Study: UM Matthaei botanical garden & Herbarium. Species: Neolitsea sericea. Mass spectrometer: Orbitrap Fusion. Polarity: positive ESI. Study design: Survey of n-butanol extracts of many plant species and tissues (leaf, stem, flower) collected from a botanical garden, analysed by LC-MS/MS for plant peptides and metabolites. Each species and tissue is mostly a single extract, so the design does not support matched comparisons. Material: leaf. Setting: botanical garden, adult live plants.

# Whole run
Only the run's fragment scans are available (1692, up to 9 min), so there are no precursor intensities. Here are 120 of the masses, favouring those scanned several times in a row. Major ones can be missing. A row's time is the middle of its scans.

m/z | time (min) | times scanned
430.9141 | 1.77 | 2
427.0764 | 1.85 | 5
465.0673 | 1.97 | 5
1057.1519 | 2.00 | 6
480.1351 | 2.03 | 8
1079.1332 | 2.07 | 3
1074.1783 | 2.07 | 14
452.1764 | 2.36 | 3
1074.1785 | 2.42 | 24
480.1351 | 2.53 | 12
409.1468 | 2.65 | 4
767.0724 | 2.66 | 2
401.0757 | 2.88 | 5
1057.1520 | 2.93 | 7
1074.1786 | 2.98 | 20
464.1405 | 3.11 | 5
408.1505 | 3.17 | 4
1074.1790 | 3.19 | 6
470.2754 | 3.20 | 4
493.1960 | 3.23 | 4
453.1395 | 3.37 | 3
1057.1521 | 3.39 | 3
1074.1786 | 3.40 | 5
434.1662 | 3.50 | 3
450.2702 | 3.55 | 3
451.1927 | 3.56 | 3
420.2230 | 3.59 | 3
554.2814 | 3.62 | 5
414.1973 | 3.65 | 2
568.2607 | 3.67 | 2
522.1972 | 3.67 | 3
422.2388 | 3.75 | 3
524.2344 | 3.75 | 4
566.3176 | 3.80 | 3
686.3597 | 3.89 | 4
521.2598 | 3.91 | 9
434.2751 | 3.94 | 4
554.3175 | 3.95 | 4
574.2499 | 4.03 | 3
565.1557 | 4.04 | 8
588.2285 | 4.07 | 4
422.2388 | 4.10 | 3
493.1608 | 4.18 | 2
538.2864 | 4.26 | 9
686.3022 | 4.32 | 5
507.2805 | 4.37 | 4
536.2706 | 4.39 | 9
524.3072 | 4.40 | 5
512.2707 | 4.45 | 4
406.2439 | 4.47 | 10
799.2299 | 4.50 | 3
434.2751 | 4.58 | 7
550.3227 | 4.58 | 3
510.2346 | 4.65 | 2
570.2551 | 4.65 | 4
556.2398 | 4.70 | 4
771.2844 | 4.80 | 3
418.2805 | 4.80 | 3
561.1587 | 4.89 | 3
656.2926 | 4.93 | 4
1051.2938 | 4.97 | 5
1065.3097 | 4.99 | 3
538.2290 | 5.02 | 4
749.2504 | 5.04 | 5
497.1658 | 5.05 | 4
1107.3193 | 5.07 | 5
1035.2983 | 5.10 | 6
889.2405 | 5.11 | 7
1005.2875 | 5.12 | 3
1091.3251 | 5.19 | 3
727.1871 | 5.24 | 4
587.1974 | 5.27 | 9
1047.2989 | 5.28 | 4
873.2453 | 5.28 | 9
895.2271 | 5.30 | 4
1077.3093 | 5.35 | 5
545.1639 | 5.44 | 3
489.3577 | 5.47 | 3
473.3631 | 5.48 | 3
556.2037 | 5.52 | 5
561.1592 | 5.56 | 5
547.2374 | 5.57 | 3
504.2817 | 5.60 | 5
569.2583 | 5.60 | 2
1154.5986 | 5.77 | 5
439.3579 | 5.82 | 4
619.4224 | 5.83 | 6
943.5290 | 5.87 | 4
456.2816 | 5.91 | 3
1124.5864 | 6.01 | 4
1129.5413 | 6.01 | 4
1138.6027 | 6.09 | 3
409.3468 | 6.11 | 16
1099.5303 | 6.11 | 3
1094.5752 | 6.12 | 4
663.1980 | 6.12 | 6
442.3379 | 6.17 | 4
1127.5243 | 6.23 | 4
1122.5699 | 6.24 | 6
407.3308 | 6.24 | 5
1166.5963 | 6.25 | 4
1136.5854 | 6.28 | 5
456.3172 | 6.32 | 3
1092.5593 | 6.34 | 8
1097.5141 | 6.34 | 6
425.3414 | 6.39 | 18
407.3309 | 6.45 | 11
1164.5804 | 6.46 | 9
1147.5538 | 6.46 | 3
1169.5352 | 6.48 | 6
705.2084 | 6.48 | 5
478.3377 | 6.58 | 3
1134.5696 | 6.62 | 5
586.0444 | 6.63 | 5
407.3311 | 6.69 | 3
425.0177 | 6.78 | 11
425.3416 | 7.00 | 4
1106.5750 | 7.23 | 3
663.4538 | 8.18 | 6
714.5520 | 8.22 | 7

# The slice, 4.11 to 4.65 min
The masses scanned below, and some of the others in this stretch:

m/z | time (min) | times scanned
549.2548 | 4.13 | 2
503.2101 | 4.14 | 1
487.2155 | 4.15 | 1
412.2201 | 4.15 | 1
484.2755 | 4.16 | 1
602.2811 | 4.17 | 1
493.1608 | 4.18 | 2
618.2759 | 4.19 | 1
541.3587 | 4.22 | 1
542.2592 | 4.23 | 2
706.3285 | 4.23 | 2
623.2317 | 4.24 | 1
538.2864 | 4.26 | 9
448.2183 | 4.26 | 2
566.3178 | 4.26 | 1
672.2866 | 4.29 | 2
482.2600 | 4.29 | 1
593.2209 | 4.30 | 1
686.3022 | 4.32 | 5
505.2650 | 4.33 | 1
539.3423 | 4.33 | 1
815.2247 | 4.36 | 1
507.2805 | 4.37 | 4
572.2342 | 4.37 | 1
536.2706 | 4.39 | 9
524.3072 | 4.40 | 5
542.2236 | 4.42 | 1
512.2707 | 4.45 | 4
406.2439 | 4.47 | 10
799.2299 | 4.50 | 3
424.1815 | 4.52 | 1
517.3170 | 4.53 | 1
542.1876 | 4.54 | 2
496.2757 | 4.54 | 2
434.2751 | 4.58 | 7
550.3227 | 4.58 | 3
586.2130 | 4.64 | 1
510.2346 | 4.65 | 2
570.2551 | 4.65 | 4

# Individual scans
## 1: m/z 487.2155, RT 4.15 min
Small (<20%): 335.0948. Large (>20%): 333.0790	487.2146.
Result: Likely formula C21H36O11 ([M+Na]+, ion C21H36NaO11+). (p = 0.99).
Possible structures for C21H36O11 [M+Na]+ (probability):
  C=CC(C)(CCC=C(C)CO)OC1OC(COC2OCC(O)C(O)C2O)C(O)C(O)C1O: 10%
  C=CC(C)(CCC=C(C)CO)OC1OC(COC2OCC(O)(CO)C2O)C(O)C(O)C1O: 5%
  none of these: 85%
Peak assignments:
  333.0790 = C11H18NaO10+
  335.0948 = C11H20NaO10+
  487.2146 = precursor

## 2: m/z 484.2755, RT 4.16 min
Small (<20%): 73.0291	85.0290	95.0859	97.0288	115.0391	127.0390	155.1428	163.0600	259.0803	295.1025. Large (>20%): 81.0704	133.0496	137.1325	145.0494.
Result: Likely formula C21H38O11 ([M+NH4]+, ion C21H42NO11+). (p = 0.99).
Peak assignments:
  73.0291 = C3H5O2+
  81.0704 = C6H9+
  85.0290 = C4H5O2+
  95.0859 = C7H11+
  97.0288 = C5H5O2+
  115.0391 = C5H7O3+
  127.0390 = C6H7O3+
  133.0496 = C5H9O4+
  137.1325 = C10H17+
  145.0494 = C6H9O4+
  155.1428 = C10H19O+
  163.0600 = C6H11O5+
  295.1025 = C11H19O9+

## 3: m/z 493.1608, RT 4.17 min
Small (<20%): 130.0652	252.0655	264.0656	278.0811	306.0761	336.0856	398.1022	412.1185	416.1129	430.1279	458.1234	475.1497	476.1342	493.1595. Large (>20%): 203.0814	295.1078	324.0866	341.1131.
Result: Likely formula C26H24N2O8 ([M+H]+, ion C26H25N2O8+). (p = 0.92).
Peak assignments:
  130.0652 = C9H8N+
  203.0814 = C11H11N2O2+
  252.0655 = C15H10NO3+
  264.0656 = C16H10NO3+
  278.0811 = C17H12NO3+
  295.1078 = C17H15N2O3+
  306.0761 = C18H12NO4+
  324.0866 = C18H14NO5+
  341.1131 = C18H17N2O5+
  398.1022 = C24H16NO5+
  412.1185 = C25H18NO5+
  416.1129 = C24H18NO6+
  430.1279 = C25H20NO6+
  458.1234 = C26H20NO7+
  475.1497 = C26H23N2O7+
  476.1342 = C26H22NO8+
  493.1595 = precursor

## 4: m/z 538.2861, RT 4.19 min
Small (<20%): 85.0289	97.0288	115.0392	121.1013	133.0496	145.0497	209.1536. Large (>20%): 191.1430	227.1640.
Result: Likely formula C24H40O12 ([M+NH4]+, ion C24H44NO12+). (p = 0.99).
Peak assignments:
  85.0289 = C4H5O2+
  97.0288 = C5H5O2+
  115.0392 = C5H7O3+
  121.1013 = C9H13+
  133.0496 = C5H9O4+
  145.0497 = C6H9O4+
  191.1430 = C13H19O+
  209.1536 = C13H21O2+
  227.1640 = C13H23O3+

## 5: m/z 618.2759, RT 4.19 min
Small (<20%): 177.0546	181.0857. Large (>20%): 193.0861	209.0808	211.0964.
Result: Likely formula C28H40O14 ([M+NH4]+, ion C28H44NO14+). (p = 1.00). Likely class: Lignan glycosides.
Possible structures for C28H40O14 [M+NH4]+ (probability):
  COc1cc(C(OC2OC(CO)C(O)C(O)C2O)C(CO)Oc2c(OC)cc(CCCO)cc2OC)cc(OC)c1O (in silico): 6%
  COc1cc(CCCO)cc(OC)c1OC(CO)C(O)c1cc(OC)c(OC2OC(CO)C(O)C(O)C2O)c(OC)c1 (in silico): 4%
  COc1cc(C(O)C(COC2OC(CO)C(O)C(O)C2O)Oc2c(OC)cc(CCCO)cc2OC)cc(OC)c1O (in silico): 3%
  none of these: 87%
Peak assignments:
  177.0546 = C10H9O3+
  181.0857 = C10H13O3+
  193.0861 = C11H13O3+
  209.0808 = C11H13O4+
  211.0964 = C11H15O4+

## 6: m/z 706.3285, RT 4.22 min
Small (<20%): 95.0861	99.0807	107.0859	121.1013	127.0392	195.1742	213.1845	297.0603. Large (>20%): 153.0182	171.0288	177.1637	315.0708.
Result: Likely formula C32H48O16 ([M+NH4]+, ion C32H52NO16+). (p = 0.99).
Peak assignments:
  95.0861 = C7H11+
  99.0807 = C6H11O+
  107.0859 = C8H11+
  121.1013 = C9H13+
  127.0392 = C6H7O3+
  153.0182 = C7H5O4+
  171.0288 = C7H7O5+
  177.1637 = C13H21+
  195.1742 = C13H23O+
  213.1845 = C13H25O2+
  297.0603 = C13H13O8+
  315.0708 = C13H15O9+

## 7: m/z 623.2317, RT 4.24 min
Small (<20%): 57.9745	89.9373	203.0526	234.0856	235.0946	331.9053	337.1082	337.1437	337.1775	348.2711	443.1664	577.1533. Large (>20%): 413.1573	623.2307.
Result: Elutes with scan 5, and together they fit one molecule, C28H40O14, as [M+NH4]+ there and [M+Na]+ here. The ion is then C28H40NaO14+.
Possible structures for C28H40O14 [M+Na]+ (probability):
  COc1cc(C(OC2OC(CO)C(O)C(O)C2O)C(CO)Oc2c(OC)cc(CCCO)cc2OC)cc(OC)c1O (in silico): 15%
  none of these: 85%
Peak assignments:
  203.0526 = C6H12NaO6+
  234.0856 = C11H15NaO4+•
  235.0946 = C11H16NaO4+
  337.1082 = C20H17O5+
  337.1437 = C21H21O4+
  337.1775 = C20H26NaO3+
  413.1573 = C21H26NaO7+
  623.2307 = precursor

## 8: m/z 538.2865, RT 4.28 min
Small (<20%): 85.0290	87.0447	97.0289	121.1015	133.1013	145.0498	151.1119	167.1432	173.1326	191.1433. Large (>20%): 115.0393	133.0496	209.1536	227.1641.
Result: Level 3: related to the [M+NH4]+ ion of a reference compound, CC1CCC2(O1)C(C)(C)CC(OC1OC(COC3OCC(O)(CO)C3O)C(O)C(O)C1O)CC2(C)O, with -H2 (-2.0157 Da). Ion C24H44NO12+, neutral C24H40O12. The link is tentative.
Peak assignments:
  85.0290 = C4H5O2+
  87.0447 = C4H7O2+
  97.0289 = C5H5O2+
  115.0393 = C5H7O3+
  121.1015 = C9H13+
  133.0496 = C5H9O4+
  133.1013 = C10H13+
  145.0498 = C6H9O4+
  173.1326 = C13H17+
  191.1433 = C13H19O+
  209.1536 = C13H21O2+
  227.1641 = C13H23O3+

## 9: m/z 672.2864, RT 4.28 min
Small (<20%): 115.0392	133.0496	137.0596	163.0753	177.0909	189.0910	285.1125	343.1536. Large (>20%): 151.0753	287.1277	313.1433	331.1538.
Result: [M+NH4]+ of C31H42O15; a weak lead is COc1cc(C2Oc3c(OC)cc(CCCO)cc3C2COC2OC(COC3OCC(O)(CO)C3O)C(O)C(O)C2O)ccc1O or something close to it. (p = 0.52).
Possible structures for C31H42O15 [M+NH4]+ (probability):
  COc1cc(C2Oc3c(OC)cc(CCCO)cc3C2COC2OC(COC3OCC(O)(CO)C3O)C(O)C(O)C2O)ccc1O: 14%
  COc1cc(C2Oc3c(OC)cc(CCCO)cc3C2CO)ccc1OC1OC(COC2OCC(O)(CO)C2O)C(O)C(O)C1O: 4%
  none of these: 82%
Peak assignments:
  115.0392 = C5H7O3+
  133.0496 = C5H9O4+
  137.0596 = C8H9O2+
  151.0753 = C9H11O2+
  163.0753 = C10H11O2+
  177.0909 = C11H13O2+
  189.0910 = C12H13O2+
  285.1125 = C17H17O4+
  287.1277 = C17H19O4+
  313.1433 = C19H21O4+
  331.1538 = C19H23O5+
  343.1536 = C20H23O5+

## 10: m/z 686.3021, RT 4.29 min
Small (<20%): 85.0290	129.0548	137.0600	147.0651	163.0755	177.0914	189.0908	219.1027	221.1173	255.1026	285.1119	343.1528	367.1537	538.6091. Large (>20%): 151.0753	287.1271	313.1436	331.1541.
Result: Likely formula C32H44O15 ([M+NH4]+, ion C32H48NO15+). (p = 0.99).
Possible structures for C32H44O15 [M+NH4]+ (probability):
  COc1cc(C2Oc3c(OC)cc(CCCO)cc3C2COC2OC(COC3OC(C)C(O)C(O)C3O)C(O)C(O)C2O)ccc1O: 11%
  COc1cc(C2Oc3c(OC)cc(CCCOC4OC(CO)C(O)C(O)C4O)cc3C2COC2OC(C)C(O)C(O)C2O)ccc1O: 5%
  COc1cc(C2Oc3c(OC)cc(CCCO)cc3C2COC2OC(CO)C(O)C(O)C2O)ccc1OC1OC(C)C(O)C(O)C1O (in silico): 5%
  none of these: 79%
Peak assignments:
  85.0290 = C4H5O2+
  129.0548 = C6H9O3+
  137.0600 = C8H9O2+
  147.0651 = C6H11O4+
  151.0753 = C9H11O2+
  163.0755 = C10H11O2+
  177.0914 = C11H13O2+
  189.0908 = C12H13O2+
  219.1027 = C13H15O3+
  221.1173 = C13H17O3+
  255.1026 = C16H15O3+
  285.1119 = C17H17O4+
  287.1271 = C17H19O4+
  313.1436 = C19H21O4+
  331.1541 = C19H23O5+
  367.1537 = C22H23O5+

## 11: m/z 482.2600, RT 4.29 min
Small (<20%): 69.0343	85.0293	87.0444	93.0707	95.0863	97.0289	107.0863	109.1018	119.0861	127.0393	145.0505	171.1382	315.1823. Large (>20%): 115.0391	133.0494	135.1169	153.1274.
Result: Likely formula C21H36O11 ([M+NH4]+, ion C21H40NO11+). (p = 0.95).
Possible structures for C21H36O11 [M+NH4]+ (probability):
  C=CC1(C)CCC(C(C)(C)OC2OC(COC3OCC(O)(CO)C3O)C(O)C(O)C2O)O1: 13%
  CC1(C)C2CCC(O)(COC3OC(COC4OCC(O)(CO)C4O)C(O)C(O)C3O)C1C2: 4%
  CC1(C)OC2(C)CCC1CC2OC1OC(COC2OCC(O)(CO)C2O)C(O)C(O)C1O: 4%
  Linalool oxide D 3-[apiosyl-(1->6)-glucoside], C=CC1(C)CCC(OC2OC(COC3OCC(O)(CO)C3O)C(O)C(O)C2O)C(C)(C)O1: 4%
  none of these: 75%
Peak assignments:
  69.0343 = C4H5O+
  85.0293 = C4H5O2+
  87.0444 = C4H7O2+
  93.0707 = C7H9+
  95.0863 = C7H11+
  97.0289 = C5H5O2+
  107.0863 = C8H11+
  109.1018 = C8H13+
  115.0391 = C5H7O3+
  119.0861 = C9H11+
  127.0393 = C6H7O3+
  133.0494 = C5H9O4+
  135.1169 = C10H15+
  145.0505 = C6H9O4+
  153.1274 = C10H17O+
  171.1382 = C10H19O2+

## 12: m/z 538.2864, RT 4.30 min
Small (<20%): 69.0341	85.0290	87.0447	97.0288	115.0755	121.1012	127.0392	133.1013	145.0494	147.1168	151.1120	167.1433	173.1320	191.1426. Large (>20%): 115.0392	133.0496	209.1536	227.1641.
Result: Likely formula C24H40O12 ([M+NH4]+, ion C24H44NO12+). (p = 0.97).
Peak assignments:
  69.0341 = C4H5O+
  85.0290 = C4H5O2+
  87.0447 = C4H7O2+
  97.0288 = C5H5O2+
  115.0392 = C5H7O3+
  115.0755 = C6H11O2+
  121.1012 = C9H13+
  127.0392 = C6H7O3+
  133.0496 = C5H9O4+
  133.1013 = C10H13+
  145.0494 = C6H9O4+
  147.1168 = C11H15+
  151.1120 = C10H15O+
  167.1433 = C11H19O+
  173.1320 = C13H17+
  191.1426 = C13H19O+
  209.1536 = C13H21O2+
  227.1641 = C13H23O3+

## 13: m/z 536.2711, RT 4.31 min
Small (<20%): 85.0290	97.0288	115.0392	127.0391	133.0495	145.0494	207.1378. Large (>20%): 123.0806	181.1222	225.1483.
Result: Likely formula C24H38O12 ([M+NH4]+, ion C24H42NO12+). (p = 0.97).
Peak assignments:
  85.0290 = C4H5O2+
  97.0288 = C5H5O2+
  115.0392 = C5H7O3+
  123.0806 = C8H11O+
  127.0391 = C6H7O3+
  133.0495 = C5H9O4+
  145.0494 = C6H9O4+
  181.1222 = C11H17O2+
  207.1378 = C13H19O2+
  225.1483 = C13H21O3+

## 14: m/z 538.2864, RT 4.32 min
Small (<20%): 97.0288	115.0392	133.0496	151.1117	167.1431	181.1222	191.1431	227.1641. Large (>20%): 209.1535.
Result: Likely formula C24H40O12 ([M+NH4]+, ion C24H44NO12+). (p = 0.99).
Peak assignments:
  97.0288 = C5H5O2+
  115.0392 = C5H7O3+
  133.0496 = C5H9O4+
  151.1117 = C10H15O+
  167.1431 = C11H19O+
  181.1222 = C11H17O2+
  191.1431 = C13H19O+
  209.1535 = C13H21O2+
  227.1641 = C13H23O3+

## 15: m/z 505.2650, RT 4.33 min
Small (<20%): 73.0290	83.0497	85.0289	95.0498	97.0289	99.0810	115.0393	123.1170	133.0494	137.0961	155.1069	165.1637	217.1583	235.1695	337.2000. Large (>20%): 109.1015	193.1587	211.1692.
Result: Composition C24H41O11+; not identified further. (p = 0.98).
Peak assignments:
  73.0290 = C3H5O2+
  83.0497 = C5H7O+
  85.0289 = C4H5O2+
  95.0498 = C6H7O+
  97.0289 = C5H5O2+
  99.0810 = C6H11O+
  109.1015 = C8H13+
  115.0393 = C5H7O3+
  123.1170 = C9H15+
  133.0494 = C5H9O4+
  137.0961 = C9H13O+
  155.1069 = C9H15O2+
  165.1637 = C12H21+
  193.1587 = C13H21O+
  211.1692 = C13H23O2+
  217.1583 = C15H21O+
  235.1695 = C15H23O2+

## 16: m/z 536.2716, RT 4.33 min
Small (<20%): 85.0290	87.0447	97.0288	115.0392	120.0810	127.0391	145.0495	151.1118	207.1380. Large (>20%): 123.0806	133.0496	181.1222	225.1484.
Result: Likely formula C24H38O12 ([M+NH4]+, ion C24H42NO12+). (p = 0.96).
Peak assignments:
  85.0290 = C4H5O2+
  87.0447 = C4H7O2+
  97.0288 = C5H5O2+
  115.0392 = C5H7O3+
  123.0806 = C8H11O+
  127.0391 = C6H7O3+
  133.0496 = C5H9O4+
  145.0495 = C6H9O4+
  151.1118 = C10H15O+
  181.1222 = C11H17O2+
  207.1380 = C13H19O2+
  225.1484 = C13H21O3+

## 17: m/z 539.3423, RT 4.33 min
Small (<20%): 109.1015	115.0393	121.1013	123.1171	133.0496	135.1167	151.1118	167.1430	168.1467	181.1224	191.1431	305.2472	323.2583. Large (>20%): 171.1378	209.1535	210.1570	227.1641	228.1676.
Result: Low-mass fragments fit 171.1378 C10H19O2+, 167.1430 C11H19O+, 151.1118 C10H15O+, 135.1167 C10H15+, 133.0496 C5H9O4+, 123.1171 C9H15+, 121.1013 C9H13+, 115.0393 C5H7O3+, 109.1015 C8H13+. Formula: undetermined. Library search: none.

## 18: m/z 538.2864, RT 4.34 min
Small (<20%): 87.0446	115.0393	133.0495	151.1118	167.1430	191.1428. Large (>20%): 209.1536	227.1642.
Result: Likely formula C24H40O12 ([M+NH4]+, ion C24H44NO12+). (p = 0.97).
Peak assignments:
  87.0446 = C4H7O2+
  115.0393 = C5H7O3+
  133.0495 = C5H9O4+
  151.1118 = C10H15O+
  167.1430 = C11H19O+
  191.1428 = C13H19O+
  209.1536 = C13H21O2+
  227.1642 = C13H23O3+

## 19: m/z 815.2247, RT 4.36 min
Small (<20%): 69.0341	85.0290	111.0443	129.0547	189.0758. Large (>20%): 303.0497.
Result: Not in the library, but it fragments like Quercetin 3-sophorotrioside (O=c1c(OC2OC(CO)C(O)C(O)C2OC2OC(CO)C(O)C(O)C2OC2OC(CO)C(O)C(O)C2O)c(-c2ccc(O)c(O)c2)oc2cc(O)cc(O)c12) offset by +26.0157 = +C2H2. Likely C35H42O22, observed as [M+H]+. Treat the relationship as a lead only.
Peak assignments:
  69.0341 = C4H5O+
  85.0290 = C4H5O2+
  111.0443 = C6H7O2+
  189.0758 = C8H13O5+
  303.0497 = C15H11O7+

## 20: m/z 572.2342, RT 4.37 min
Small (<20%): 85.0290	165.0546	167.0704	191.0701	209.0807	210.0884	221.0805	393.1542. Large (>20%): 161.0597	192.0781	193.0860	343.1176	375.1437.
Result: Likely formula C26H34O13 ([M+NH4]+, ion C26H38NO13+). (p = 0.99).
Peak assignments:
  85.0290 = C4H5O2+
  161.0597 = C10H9O2+
  165.0546 = C9H9O3+
  167.0704 = C9H11O3+
  191.0701 = C11H11O3+
  192.0781 = C11H12O3+•
  193.0860 = C11H13O3+
  209.0807 = C11H13O4+
  210.0884 = C11H14O4+•
  221.0805 = C12H13O4+
  375.1437 = C20H23O7+
  393.1542 = C20H25O8+

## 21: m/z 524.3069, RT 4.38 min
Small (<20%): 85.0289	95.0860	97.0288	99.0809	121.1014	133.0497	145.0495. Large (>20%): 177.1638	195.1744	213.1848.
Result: Likely formula C24H42O11 ([M+NH4]+, ion C24H46NO11+). (p = 0.97).
Peak assignments:
  85.0289 = C4H5O2+
  95.0860 = C7H11+
  97.0288 = C5H5O2+
  99.0809 = C6H11O+
  121.1014 = C9H13+
  133.0497 = C5H9O4+
  145.0495 = C6H9O4+
  177.1638 = C13H21+
  195.1744 = C13H23O+
  213.1848 = C13H25O2+

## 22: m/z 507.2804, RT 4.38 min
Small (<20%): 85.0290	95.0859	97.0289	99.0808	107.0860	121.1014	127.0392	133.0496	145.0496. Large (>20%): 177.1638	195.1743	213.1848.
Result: Elutes with scan 21, and together they fit one molecule, C24H42O11, as [M+NH4]+ there and [M+H]+ here. The ion is then C24H43O11+.
Peak assignments:
  85.0290 = C4H5O2+
  95.0859 = C7H11+
  97.0289 = C5H5O2+
  99.0808 = C6H11O+
  107.0860 = C8H11+
  121.1014 = C9H13+
  127.0392 = C6H7O3+
  133.0496 = C5H9O4+
  145.0496 = C6H9O4+
  177.1638 = C13H21+
  195.1743 = C13H23O+
  213.1848 = C13H25O2+

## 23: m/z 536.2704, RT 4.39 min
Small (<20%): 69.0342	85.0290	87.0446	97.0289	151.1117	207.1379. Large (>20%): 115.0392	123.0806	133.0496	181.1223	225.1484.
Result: Likely formula C24H38O12 ([M+NH4]+, ion C24H42NO12+). (p = 0.97).
Peak assignments:
  69.0342 = C4H5O+
  85.0290 = C4H5O2+
  87.0446 = C4H7O2+
  97.0289 = C5H5O2+
  115.0392 = C5H7O3+
  123.0806 = C8H11O+
  133.0496 = C5H9O4+
  151.1117 = C10H15O+
  181.1223 = C11H17O2+
  207.1379 = C13H19O2+
  225.1484 = C13H21O3+

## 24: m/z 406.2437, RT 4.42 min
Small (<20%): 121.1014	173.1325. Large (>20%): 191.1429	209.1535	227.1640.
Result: Likely formula C19H32O8 ([M+NH4]+, ion C19H36NO8+). (p = 0.99).
Peak assignments:
  121.1014 = C9H13+
  173.1325 = C13H17+
  191.1429 = C13H19O+
  209.1535 = C13H21O2+
  227.1640 = C13H23O3+

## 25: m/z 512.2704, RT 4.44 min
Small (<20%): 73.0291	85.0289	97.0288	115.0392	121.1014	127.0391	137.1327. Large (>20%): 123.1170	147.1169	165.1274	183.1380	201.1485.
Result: Likely formula C22H38O12 ([M+NH4]+, ion C22H42NO12+). (p = 0.99).
Peak assignments:
  73.0291 = C3H5O2+
  85.0289 = C4H5O2+
  97.0288 = C5H5O2+
  115.0392 = C5H7O3+
  121.1014 = C9H13+
  123.1170 = C9H15+
  127.0391 = C6H7O3+
  137.1327 = C10H17+
  147.1169 = C11H15+
  165.1274 = C11H17O+
  183.1380 = C11H19O2+
  201.1485 = C11H21O3+

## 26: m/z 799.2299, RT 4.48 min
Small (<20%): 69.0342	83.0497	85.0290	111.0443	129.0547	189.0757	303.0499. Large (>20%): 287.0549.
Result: [M+H]+ of C35H42O21; a weak lead is CC(=O)OC1C(C)OC(OCC2OC(Oc3c(-c4ccc(O)cc4)oc4cc(O)cc(O)c4c3=O)C(OC3OC(CO)C(O)C(O)C3O)C(O)C2O)C(O)C1O or something close to it. (p = 0.53).
Possible structures for C35H42O21 [M+H]+ (probability):
  CC(=O)OC1C(C)OC(OCC2OC(Oc3c(-c4ccc(O)cc4)oc4cc(O)cc(O)c4c3=O)C(OC3OC(CO)C(O)C(O)C3O)C(O)C2O)C(O)C1O: 8%
  CC(=O)OC1C(C)OC(OC2C(Oc3c(-c4ccc(O)cc4)oc4cc(OC5OC(CO)C(O)C(O)C5O)cc(O)c4c3=O)OC(CO)C(O)C2O)C(O)C1O (in silico): 5%
  none of these: 87%
Peak assignments:
  69.0342 = C4H5O+
  83.0497 = C5H7O+
  85.0290 = C4H5O2+
  111.0443 = C6H7O2+
  129.0547 = C6H9O3+
  189.0757 = C8H13O5+
  287.0549 = C15H11O6+
  303.0499 = C15H11O7+

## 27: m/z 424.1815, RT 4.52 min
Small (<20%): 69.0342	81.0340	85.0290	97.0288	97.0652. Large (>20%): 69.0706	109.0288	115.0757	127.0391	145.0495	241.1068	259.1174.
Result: Best ion formula, uncertain: C17H30NO11+. (p = 0.88).
Possible structures for C17H29NO11 [M+H]+ (probability):
  Neolinustatin, CCC(C)(C#N)OC1OC(COC2OC(CO)C(O)C(O)C2O)C(O)C(O)C1O: 25%
  none of these: 75%
Peak assignments:
  69.0342 = C4H5O+
  69.0706 = C5H9+
  81.0340 = C5H5O+
  85.0290 = C4H5O2+
  97.0288 = C5H5O2+
  97.0652 = C6H9O+
  109.0288 = C6H5O2+
  115.0757 = C6H11O2+
  127.0391 = C6H7O3+
  145.0495 = C6H9O4+
  241.1068 = C12H17O5+
  259.1174 = C12H19O6+

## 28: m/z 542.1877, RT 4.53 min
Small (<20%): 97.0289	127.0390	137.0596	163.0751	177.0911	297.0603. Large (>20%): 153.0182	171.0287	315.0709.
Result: Likely formula C24H28O13 ([M+NH4]+, ion C24H32NO13+). (p = 1.00).
Peak assignments:
  97.0289 = C5H5O2+
  127.0390 = C6H7O3+
  137.0596 = C8H9O2+
  153.0182 = C7H5O4+
  163.0751 = C10H11O2+
  171.0287 = C7H7O5+
  177.0911 = C11H13O2+
  297.0603 = C13H13O8+
  315.0709 = C13H15O9+

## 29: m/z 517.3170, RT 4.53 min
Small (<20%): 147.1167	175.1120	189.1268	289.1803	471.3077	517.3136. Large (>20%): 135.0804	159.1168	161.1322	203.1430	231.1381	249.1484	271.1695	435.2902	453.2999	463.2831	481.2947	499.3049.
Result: Composition C30H45O7+; not identified further. (p = 0.98).
Peak assignments:
  135.0804 = C9H11O+
  147.1167 = C11H15+
  159.1168 = C12H15+
  161.1322 = C12H17+
  175.1120 = C12H15O+
  189.1268 = C13H17O+
  203.1430 = C14H19O+
  231.1381 = C15H19O2+
  249.1484 = C15H21O3+
  271.1695 = C18H23O2+
  289.1803 = C18H25O3+
  435.2902 = C29H39O3+
  453.2999 = C29H41O4+
  481.2947 = C30H41O5+
  499.3049 = C30H43O6+
  517.3136 = precursor

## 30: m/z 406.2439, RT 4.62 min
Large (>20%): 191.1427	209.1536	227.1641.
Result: Likely formula C19H32O8 ([M+NH4]+, ion C19H36NO8+). (p = 0.97).
Peak assignments:
  191.1427 = C13H19O+
  209.1536 = C13H21O2+
  227.1641 = C13H23O3+

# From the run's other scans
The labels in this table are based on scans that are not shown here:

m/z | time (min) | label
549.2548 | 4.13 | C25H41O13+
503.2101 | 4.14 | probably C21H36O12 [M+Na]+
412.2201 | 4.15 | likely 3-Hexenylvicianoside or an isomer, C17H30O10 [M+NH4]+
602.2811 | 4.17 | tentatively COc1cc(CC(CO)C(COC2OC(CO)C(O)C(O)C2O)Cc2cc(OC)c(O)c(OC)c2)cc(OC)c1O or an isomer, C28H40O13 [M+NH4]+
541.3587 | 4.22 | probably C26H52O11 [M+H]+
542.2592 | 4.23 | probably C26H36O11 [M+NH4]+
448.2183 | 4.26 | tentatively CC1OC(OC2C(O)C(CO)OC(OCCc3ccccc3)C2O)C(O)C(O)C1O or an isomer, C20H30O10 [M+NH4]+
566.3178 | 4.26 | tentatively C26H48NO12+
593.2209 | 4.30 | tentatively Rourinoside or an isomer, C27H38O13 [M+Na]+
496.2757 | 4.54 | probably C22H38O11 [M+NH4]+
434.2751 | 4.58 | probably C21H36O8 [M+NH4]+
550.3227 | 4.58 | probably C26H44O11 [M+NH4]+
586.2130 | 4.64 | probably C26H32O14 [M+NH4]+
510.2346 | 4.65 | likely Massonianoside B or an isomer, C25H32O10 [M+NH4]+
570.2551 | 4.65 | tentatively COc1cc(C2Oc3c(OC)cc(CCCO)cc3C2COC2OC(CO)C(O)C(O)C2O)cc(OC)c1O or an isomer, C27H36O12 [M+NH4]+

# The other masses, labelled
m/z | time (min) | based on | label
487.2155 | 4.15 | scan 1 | probably C21H36O11 [M+Na]+
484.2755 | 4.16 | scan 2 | probably C21H38O11 [M+NH4]+
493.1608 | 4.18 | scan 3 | probably C26H24N2O8 [M+H]+
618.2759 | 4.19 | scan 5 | probably C28H40O14 [M+NH4]+
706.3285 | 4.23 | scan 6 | probably C32H48O16 [M+NH4]+
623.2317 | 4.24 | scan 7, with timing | probably [M+Na]+ of the molecule that gives 618.2759 (C28H40O14)
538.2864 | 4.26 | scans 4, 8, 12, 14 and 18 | probably C24H40O12 [M+NH4]+
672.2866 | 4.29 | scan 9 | tentatively COc1cc(C2Oc3c(OC)cc(CCCO)cc3C2COC2OC(COC3OCC(O)(CO)C3O)C(O)C(O)C2O)ccc1O or an isomer, C31H42O15 [M+NH4]+
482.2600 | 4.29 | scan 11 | probably C21H36O11 [M+NH4]+
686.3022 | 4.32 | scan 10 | probably C32H44O15 [M+NH4]+
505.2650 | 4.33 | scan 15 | C24H41O11+
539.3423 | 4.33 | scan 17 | not assigned
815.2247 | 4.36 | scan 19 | probably C35H42O22 [M+H]+
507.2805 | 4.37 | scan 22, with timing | probably [M+H]+ of the molecule that gives 524.3072 (C24H42O11)
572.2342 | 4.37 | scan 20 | probably C26H34O13 [M+NH4]+
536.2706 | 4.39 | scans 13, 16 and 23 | probably C24H38O12 [M+NH4]+
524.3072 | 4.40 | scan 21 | probably C24H42O11 [M+NH4]+
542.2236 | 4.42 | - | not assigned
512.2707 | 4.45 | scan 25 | probably C22H38O12 [M+NH4]+
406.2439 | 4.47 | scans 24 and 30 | probably C19H32O8 [M+NH4]+
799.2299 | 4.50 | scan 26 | tentatively CC(=O)OC1C(C)OC(OCC2OC(Oc3c(-c4ccc(O)cc4)oc4cc(O)cc(O)c4c3=O)C(OC3OC(CO)C(O)C(O)C3O)C(O)C2O)C(O)C1O or an isomer, C35H42O21 [M+H]+
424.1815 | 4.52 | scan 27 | tentatively C17H30NO11+
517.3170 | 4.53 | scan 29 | C30H45O7+
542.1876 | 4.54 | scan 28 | probably C24H28O13 [M+NH4]+

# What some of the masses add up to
- At 4.19 min, 2 masses probably come from one molecule, C28H40O14: 618.2759 [M+NH4]+ and 623.2317 [M+Na]+.
- At 4.40 min, 2 masses probably come from one molecule, C24H42O11: 524.3072 [M+NH4]+ and 507.2805 [M+H]+.